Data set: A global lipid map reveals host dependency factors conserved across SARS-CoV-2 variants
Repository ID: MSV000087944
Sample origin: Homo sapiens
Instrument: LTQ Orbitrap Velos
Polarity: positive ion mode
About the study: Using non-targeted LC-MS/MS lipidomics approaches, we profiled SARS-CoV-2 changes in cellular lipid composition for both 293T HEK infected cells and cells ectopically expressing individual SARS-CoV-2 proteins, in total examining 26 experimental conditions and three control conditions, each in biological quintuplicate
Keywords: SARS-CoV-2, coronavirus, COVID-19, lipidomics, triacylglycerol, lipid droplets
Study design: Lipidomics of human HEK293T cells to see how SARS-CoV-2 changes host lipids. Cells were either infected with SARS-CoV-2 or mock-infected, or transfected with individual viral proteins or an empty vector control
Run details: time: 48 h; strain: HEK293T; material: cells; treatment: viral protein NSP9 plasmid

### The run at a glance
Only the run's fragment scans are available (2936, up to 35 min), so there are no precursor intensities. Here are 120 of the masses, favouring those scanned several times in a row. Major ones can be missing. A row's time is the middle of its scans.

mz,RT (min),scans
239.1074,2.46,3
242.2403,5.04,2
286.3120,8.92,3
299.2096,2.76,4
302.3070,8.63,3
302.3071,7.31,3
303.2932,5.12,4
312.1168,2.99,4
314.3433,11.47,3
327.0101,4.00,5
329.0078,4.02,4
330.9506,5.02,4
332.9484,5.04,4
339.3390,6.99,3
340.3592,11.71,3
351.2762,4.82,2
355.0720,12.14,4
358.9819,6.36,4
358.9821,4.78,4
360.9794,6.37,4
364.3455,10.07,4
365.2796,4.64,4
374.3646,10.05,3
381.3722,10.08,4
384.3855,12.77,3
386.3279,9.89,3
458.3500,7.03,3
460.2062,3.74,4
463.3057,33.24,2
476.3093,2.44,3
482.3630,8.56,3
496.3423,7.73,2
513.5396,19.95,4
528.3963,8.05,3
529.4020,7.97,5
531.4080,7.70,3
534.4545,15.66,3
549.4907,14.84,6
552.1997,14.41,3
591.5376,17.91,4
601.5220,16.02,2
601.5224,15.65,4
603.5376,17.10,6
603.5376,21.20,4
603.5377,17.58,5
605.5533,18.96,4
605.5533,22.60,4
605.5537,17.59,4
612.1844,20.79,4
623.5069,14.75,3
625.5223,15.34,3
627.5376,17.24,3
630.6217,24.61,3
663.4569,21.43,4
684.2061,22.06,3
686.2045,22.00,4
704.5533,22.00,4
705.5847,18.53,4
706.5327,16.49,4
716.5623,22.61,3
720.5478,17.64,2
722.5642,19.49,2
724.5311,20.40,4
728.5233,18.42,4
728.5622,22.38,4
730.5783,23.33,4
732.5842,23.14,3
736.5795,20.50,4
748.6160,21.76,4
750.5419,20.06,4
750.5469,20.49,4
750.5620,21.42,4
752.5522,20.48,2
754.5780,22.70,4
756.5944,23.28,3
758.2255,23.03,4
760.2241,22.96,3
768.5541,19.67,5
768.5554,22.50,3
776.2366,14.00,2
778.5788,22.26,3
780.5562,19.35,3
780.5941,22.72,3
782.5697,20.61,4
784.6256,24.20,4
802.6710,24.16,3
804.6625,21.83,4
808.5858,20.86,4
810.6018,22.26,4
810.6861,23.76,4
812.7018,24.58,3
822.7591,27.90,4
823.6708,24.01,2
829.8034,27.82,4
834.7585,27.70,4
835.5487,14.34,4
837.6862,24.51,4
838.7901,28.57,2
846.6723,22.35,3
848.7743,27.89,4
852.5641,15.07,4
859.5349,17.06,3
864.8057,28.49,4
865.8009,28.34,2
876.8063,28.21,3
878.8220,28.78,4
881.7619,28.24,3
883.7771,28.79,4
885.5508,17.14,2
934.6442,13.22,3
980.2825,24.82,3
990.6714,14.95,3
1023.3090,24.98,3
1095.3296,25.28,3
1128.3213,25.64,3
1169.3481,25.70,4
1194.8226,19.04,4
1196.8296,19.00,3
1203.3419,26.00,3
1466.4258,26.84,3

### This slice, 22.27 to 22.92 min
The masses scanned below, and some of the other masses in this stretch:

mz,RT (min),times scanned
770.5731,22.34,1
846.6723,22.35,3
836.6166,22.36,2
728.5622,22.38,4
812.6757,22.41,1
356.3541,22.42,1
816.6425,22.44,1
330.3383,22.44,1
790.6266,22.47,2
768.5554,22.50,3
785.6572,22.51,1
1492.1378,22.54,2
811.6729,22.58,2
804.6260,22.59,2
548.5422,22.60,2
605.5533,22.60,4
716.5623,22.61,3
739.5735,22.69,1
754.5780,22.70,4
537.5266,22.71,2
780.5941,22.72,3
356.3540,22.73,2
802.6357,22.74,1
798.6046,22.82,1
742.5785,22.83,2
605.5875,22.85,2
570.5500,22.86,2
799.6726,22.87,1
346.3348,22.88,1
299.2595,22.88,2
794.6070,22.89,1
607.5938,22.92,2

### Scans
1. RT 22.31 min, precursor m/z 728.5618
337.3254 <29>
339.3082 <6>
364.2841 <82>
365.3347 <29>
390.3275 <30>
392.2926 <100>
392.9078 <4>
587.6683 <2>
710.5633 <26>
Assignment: Best ion formula, uncertain: C41H79NO7P+.

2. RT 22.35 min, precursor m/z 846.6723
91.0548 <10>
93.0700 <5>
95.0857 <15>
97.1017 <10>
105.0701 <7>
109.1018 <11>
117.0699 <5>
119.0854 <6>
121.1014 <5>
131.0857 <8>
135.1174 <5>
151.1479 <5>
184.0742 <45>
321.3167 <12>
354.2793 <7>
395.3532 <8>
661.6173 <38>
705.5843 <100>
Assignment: Fragments with one fitting formula: 109.1018 C8H13+, 105.0701 C8H9+, 97.1017 C7H13+, 95.0857 C7H11+, 91.0548 C7H7+.

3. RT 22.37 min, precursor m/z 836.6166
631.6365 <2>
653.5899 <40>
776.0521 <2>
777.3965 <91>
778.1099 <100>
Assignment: Best ion formula, uncertain: C46H88NNaO8P+. A better scan would help confirm this. Some main peaks are unassigned, so the spectrum may be mixed.

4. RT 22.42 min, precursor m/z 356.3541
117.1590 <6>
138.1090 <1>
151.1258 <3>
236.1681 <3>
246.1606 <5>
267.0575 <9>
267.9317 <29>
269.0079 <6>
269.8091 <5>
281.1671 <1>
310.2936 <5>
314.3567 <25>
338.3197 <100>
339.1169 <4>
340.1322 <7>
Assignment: The ion is C22H46NO2+. (p = 0.97)

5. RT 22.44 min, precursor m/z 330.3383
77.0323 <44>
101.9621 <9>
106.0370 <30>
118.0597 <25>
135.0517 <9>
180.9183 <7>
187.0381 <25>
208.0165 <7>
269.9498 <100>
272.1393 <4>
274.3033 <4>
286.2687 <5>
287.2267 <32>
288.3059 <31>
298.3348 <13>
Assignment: Best ion formula, uncertain: C20H44NO2+. Some main peaks are unassigned, so the spectrum may be mixed.

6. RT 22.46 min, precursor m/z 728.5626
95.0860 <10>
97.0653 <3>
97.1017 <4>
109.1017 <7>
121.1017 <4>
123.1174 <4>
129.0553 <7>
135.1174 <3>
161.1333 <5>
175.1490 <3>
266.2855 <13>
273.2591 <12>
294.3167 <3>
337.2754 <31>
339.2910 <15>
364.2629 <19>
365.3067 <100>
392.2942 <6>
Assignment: C41H79NO7P+; most likely C41H78NO7P as [M+H]+. No structure assigned. (p = 1.00). Likely class: Glycerophospholipids.
Peaks: 392.2942: C20H43NO4P+; 365.3067: C23H41O3+; 364.2629: C18H39NO4P+; 339.2910: C21H39O3+; 337.2754: C21H37O3+; 273.2591: C20H33+; 266.2855: C18H36N+; 161.1333: C12H17+; 129.0553: C6H9O3+; 123.1174: C9H15+; 109.1017: C8H13+; 97.1017: C7H13+; 95.0860: C7H11+

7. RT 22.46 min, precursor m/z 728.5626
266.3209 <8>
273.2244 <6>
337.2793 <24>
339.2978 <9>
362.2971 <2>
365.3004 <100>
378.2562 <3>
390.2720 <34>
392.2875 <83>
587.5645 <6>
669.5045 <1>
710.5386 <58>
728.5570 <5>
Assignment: The ion is C41H79NO7P+.

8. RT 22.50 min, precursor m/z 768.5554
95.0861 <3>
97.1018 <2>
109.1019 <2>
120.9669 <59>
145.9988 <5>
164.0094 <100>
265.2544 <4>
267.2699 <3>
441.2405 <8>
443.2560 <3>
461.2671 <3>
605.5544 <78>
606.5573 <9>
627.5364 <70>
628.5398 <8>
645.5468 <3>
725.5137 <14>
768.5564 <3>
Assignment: [M+Na]+ of PE 36:1, C41H80NO8P. (p = 0.97).
Peaks: 768.5564: C41H80NNaO8P+ precursor; 725.5137: C39H75NaO8P+ (C2H5N lost); 627.5364: C39H72NaO4+; 605.5544: C39H73O4+; 441.2405: C21H39NaO6P+; 164.0094: C2H8NNaO4P+; 145.9988: C2H6NNaO3P+

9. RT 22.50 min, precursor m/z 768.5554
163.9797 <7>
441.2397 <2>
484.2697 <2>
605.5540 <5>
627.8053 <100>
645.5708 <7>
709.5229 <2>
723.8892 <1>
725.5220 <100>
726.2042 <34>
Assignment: Best ion formula, uncertain: C41H80NNaO8P+. Some main peaks are unassigned, so the spectrum may be mixed.

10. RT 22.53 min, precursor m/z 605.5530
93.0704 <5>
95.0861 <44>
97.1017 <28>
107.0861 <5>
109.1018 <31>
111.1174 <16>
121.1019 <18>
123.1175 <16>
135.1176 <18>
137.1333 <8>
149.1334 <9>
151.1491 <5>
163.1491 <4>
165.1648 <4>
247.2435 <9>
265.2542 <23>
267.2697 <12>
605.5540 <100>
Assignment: The ion is C39H73O4+. (p = 0.96). Likely class: Glycerolipids.
Peaks: 605.5540: C39H73O4+ precursor; 267.2697: C18H35O+; 265.2542: C18H33O+; 247.2435: C18H31+; 165.1648: C12H21+; 163.1491: C12H19+; 151.1491: C11H19+; 149.1334: C11H17+; 137.1333: C10H17+; 135.1176: C10H15+; 123.1175: C9H15+; 121.1019: C9H13+; 111.1174: C8H15+; 109.1018: C8H13+; 107.0861: C8H11+; 97.1017: C7H13+; 95.0861: C7H11+; 93.0704: C7H9+

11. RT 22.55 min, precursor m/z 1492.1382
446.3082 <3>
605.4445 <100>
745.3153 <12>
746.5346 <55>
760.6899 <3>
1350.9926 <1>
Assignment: The ion is C82H161N2O16P2+. This ion alone may not settle the call. Some main peaks are unassigned, so the spectrum may be mixed.

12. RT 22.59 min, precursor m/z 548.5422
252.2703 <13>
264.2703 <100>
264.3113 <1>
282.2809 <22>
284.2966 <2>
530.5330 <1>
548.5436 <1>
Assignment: Level 3: Cer 18:1;O2/18:0 | C36H71NO3 | [M+H-H2O]+.
Peaks: 548.5436: C36H70NO2+ precursor; 282.2809: C18H36NO+; 264.2703: C18H34N+; 252.2703: C17H34N+

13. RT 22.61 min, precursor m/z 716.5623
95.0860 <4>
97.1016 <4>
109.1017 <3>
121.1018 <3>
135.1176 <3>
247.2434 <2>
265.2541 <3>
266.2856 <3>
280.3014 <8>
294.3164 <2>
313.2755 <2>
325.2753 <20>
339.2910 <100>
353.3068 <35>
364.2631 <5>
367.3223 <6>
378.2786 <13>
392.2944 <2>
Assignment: C40H79NO7P+; most likely C40H78NO7P as [M+H]+. No structure assigned. (p = 1.00). Likely class: Glycerophospholipids.
Peaks: 378.2786: C19H41NO4P+; 367.3223: C23H43O3+; 364.2631: C18H39NO4P+; 353.3068: C22H41O3+; 339.2910: C21H39O3+; 325.2753: C20H37O3+; 280.3014: C19H38N+; 95.0860: C7H11+

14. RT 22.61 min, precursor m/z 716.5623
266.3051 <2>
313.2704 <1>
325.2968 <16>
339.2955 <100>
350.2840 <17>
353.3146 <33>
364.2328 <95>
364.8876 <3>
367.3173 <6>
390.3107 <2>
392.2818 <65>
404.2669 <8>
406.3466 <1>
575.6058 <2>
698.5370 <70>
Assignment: Best ion formula, uncertain: C40H79NO7P+. Some main peaks are unassigned, so the spectrum may be mixed.

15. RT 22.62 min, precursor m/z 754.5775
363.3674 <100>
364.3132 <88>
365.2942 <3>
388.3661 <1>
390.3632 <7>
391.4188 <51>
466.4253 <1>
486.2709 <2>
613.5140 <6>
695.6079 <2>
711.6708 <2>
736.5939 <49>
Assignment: The ion is C43H81NO7P+. A better scan would help confirm this. Some main peaks are unassigned, so the spectrum may be mixed.

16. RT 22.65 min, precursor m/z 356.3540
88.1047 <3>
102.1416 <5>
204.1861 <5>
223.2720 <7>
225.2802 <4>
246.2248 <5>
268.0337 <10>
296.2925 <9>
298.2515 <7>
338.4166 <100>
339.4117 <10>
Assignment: Best ion formula, uncertain: C22H46NO2+. Some main peaks are unassigned, so the spectrum may be mixed.

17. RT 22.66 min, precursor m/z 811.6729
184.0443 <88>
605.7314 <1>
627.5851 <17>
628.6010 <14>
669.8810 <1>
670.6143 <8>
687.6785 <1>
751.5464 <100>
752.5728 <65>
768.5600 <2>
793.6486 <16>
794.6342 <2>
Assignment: Best ion formula, uncertain: C47H92N2O6P+. A better scan would help confirm this. Some main peaks are unassigned, so the spectrum may be mixed.

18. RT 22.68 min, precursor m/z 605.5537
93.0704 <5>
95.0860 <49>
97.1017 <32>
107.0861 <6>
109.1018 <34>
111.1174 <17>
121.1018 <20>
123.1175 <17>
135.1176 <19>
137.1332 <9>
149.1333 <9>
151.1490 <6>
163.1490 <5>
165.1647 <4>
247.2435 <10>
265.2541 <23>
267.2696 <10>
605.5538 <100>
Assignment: The ion is C39H73O4+. (p = 0.96). Likely class: Glycerolipids.
Peaks: 605.5538: C39H73O4+ precursor; 267.2696: C18H35O+; 265.2541: C18H33O+; 247.2435: C18H31+; 165.1647: C12H21+; 163.1490: C12H19+; 151.1490: C11H19+; 149.1333: C11H17+; 137.1332: C10H17+; 135.1176: C10H15+; 123.1175: C9H15+; 121.1018: C9H13+; 111.1174: C8H15+; 109.1018: C8H13+; 107.0861: C8H11+; 97.1017: C7H13+; 95.0860: C7H11+; 93.0704: C7H9+

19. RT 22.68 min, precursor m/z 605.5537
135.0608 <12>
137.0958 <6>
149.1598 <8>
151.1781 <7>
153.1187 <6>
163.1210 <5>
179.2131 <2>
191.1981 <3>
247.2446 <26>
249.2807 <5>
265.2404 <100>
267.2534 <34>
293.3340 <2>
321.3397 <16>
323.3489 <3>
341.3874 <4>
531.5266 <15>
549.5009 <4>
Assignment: Best ion formula, uncertain: C39H73O4+. Some main peaks are unassigned, so the spectrum may be mixed.

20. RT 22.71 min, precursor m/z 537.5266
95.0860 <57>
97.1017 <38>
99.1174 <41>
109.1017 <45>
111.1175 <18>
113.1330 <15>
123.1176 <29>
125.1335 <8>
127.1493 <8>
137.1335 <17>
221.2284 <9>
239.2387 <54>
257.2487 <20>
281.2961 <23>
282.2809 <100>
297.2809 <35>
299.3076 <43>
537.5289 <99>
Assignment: Fragments with one fitting formula: 137.1335 C10H17+, 127.1493 C9H19+, 125.1335 C9H17+, 123.1176 C9H15+, 113.1330 C8H17+, 111.1175 C8H15+, 109.1017 C8H13+, 99.1174 C7H15+, 97.1017 C7H13+, 95.0860 C7H11+.

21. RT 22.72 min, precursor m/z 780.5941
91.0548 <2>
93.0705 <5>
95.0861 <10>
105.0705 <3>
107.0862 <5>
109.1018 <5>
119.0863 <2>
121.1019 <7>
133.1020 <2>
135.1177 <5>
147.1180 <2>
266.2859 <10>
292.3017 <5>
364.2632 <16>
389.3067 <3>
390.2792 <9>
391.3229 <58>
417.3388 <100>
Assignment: The ion is C45H83NO7P+. (p = 0.98). Likely class: Glycerophospholipids.
Peaks: 417.3388: C27H45O3+; 391.3229: C25H43O3+; 390.2792: C20H41NO4P+; 364.2632: C18H39NO4P+; 292.3017: C20H38N+; 266.2859: C18H36N+; 135.1177: C10H15+; 121.1019: C9H13+; 109.1018: C8H13+; 107.0862: C8H11+; 95.0861: C7H11+; 93.0705: C7H9+

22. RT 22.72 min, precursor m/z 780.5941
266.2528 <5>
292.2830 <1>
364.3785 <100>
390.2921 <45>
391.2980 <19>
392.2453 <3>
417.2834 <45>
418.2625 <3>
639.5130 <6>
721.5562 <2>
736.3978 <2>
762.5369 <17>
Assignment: Best ion formula, uncertain: C45H83NO7P+.

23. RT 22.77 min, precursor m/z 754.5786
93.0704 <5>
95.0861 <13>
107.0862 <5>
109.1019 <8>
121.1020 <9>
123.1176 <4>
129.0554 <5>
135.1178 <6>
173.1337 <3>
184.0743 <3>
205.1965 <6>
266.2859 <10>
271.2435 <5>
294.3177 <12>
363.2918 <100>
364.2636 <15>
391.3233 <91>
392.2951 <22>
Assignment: The ion is C43H81NO7P+. (p = 1.00). Likely class: Glycerophospholipids.
Peaks: 392.2951: C20H43NO4P+; 391.3233: C25H43O3+; 364.2636: C18H39NO4P+; 363.2918: C23H39O3+; 294.3177: C20H40N+; 271.2435: C20H31+; 266.2859: C18H36N+; 205.1965: C15H25+; 135.1178: C10H15+; 129.0554: C6H9O3+; 121.1020: C9H13+; 109.1019: C8H13+; 107.0862: C8H11+; 95.0861: C7H11+; 93.0704: C7H9+

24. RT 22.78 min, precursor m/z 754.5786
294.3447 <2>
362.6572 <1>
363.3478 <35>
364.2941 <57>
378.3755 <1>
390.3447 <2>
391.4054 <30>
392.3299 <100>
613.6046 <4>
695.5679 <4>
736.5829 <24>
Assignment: Best ion formula, uncertain: C43H81NO7P+. A better scan would help confirm this.

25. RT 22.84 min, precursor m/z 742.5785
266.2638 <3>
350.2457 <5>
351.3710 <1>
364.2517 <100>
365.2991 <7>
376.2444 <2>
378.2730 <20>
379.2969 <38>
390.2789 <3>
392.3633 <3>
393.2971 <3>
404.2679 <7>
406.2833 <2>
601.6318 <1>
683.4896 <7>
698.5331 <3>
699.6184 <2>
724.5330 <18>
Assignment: The ion is C42H81NO7P+. A better scan would help confirm this.

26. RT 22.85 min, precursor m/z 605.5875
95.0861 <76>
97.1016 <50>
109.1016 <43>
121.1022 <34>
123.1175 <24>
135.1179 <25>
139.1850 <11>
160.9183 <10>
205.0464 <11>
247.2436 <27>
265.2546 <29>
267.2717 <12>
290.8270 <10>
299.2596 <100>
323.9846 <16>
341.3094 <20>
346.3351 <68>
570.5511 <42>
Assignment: Reads as inorganic or metal-containing ion. A better scan would help confirm this. (p = 0.78)

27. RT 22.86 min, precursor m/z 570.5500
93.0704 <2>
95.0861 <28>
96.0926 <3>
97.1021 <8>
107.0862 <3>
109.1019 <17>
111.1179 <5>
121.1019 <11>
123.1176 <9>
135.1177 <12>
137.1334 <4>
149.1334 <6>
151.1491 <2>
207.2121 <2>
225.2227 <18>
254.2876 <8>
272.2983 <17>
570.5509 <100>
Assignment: Best ion formula, uncertain: C35H72NO4+. A better scan would help confirm this. (p = 0.70).
Peaks: 570.5509: C35H72NO4+ precursor; 225.2227: C15H29O+; 207.2121: C15H27+; 151.1491: C11H19+; 149.1334: C11H17+; 137.1334: C10H17+; 135.1177: C10H15+; 123.1176: C9H15+; 121.1019: C9H13+; 111.1179: C8H15+; 109.1019: C8H13+; 107.0862: C8H11+; 97.1021: C7H13+; 95.0861: C7H11+; 93.0704: C7H9+

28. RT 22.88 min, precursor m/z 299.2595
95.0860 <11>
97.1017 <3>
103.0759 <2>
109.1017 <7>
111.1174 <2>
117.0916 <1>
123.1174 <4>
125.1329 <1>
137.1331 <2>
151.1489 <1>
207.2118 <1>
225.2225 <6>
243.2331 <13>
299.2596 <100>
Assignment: The ion is C18H35O3+. (p = 0.99). Likely class: Glycerolipids.
Peaks: 299.2596: C18H35O3+ precursor; 243.2331: C15H31O2+ (C3H4O lost); 225.2225: C15H29O+ (C3H6O2 lost); 207.2118: C15H27+ (C3H8O3 lost); 151.1489: C11H19+; 137.1331: C10H17+; 125.1329: C9H17+; 123.1174: C9H15+; 117.0916: C6H13O2+; 111.1174: C8H15+; 109.1017: C8H13+; 103.0759: C5H11O2+; 97.1017: C7H13+; 95.0860: C7H11+

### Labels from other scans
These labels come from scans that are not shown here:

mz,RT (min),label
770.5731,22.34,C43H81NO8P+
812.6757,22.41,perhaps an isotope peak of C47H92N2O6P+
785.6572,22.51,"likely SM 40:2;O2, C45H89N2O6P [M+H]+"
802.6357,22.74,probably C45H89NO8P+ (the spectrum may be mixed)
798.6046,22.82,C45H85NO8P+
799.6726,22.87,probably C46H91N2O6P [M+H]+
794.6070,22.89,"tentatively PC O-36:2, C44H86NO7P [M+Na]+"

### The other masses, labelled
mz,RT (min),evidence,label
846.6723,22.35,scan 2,unknown
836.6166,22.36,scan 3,tentatively C46H88NNaO8P+ (the spectrum may be mixed)
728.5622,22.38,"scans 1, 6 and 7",probably C41H78NO7P [M+H]+
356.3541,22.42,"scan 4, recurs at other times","C22H46NO2+ (perhaps background, or a peak's tail)"
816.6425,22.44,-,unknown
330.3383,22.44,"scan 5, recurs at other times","tentatively C20H44NO2+ (the spectrum may be mixed) (perhaps background, or a peak's tail)"
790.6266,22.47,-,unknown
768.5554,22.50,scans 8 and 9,"PE 36:1, C41H80NO8P [M+Na]+"
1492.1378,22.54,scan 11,probably C82H161N2O16P2+ (the spectrum may be mixed)
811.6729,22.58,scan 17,tentatively C47H92N2O6P+ (the spectrum may be mixed)
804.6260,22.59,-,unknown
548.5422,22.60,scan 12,"Cer 18:1;O2/18:0, C36H71NO3 [M+H-H2O]+"
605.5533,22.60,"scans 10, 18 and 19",C39H73O4+
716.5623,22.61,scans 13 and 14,probably C40H78NO7P [M+H]+
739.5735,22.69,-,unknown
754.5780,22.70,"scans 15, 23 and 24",probably C43H81NO7P+ (the spectrum may be mixed)
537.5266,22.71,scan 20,unknown
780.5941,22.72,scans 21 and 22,C45H83NO7P+
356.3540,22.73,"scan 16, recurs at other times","tentatively C22H46NO2+ (the spectrum may be mixed) (perhaps background, or a peak's tail)"
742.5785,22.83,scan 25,probably C42H81NO7P+
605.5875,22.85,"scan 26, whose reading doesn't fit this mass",unknown
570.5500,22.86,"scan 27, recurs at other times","tentatively C35H72NO4+ (perhaps background, or a peak's tail)"
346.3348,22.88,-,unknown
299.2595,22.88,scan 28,C18H35O3+
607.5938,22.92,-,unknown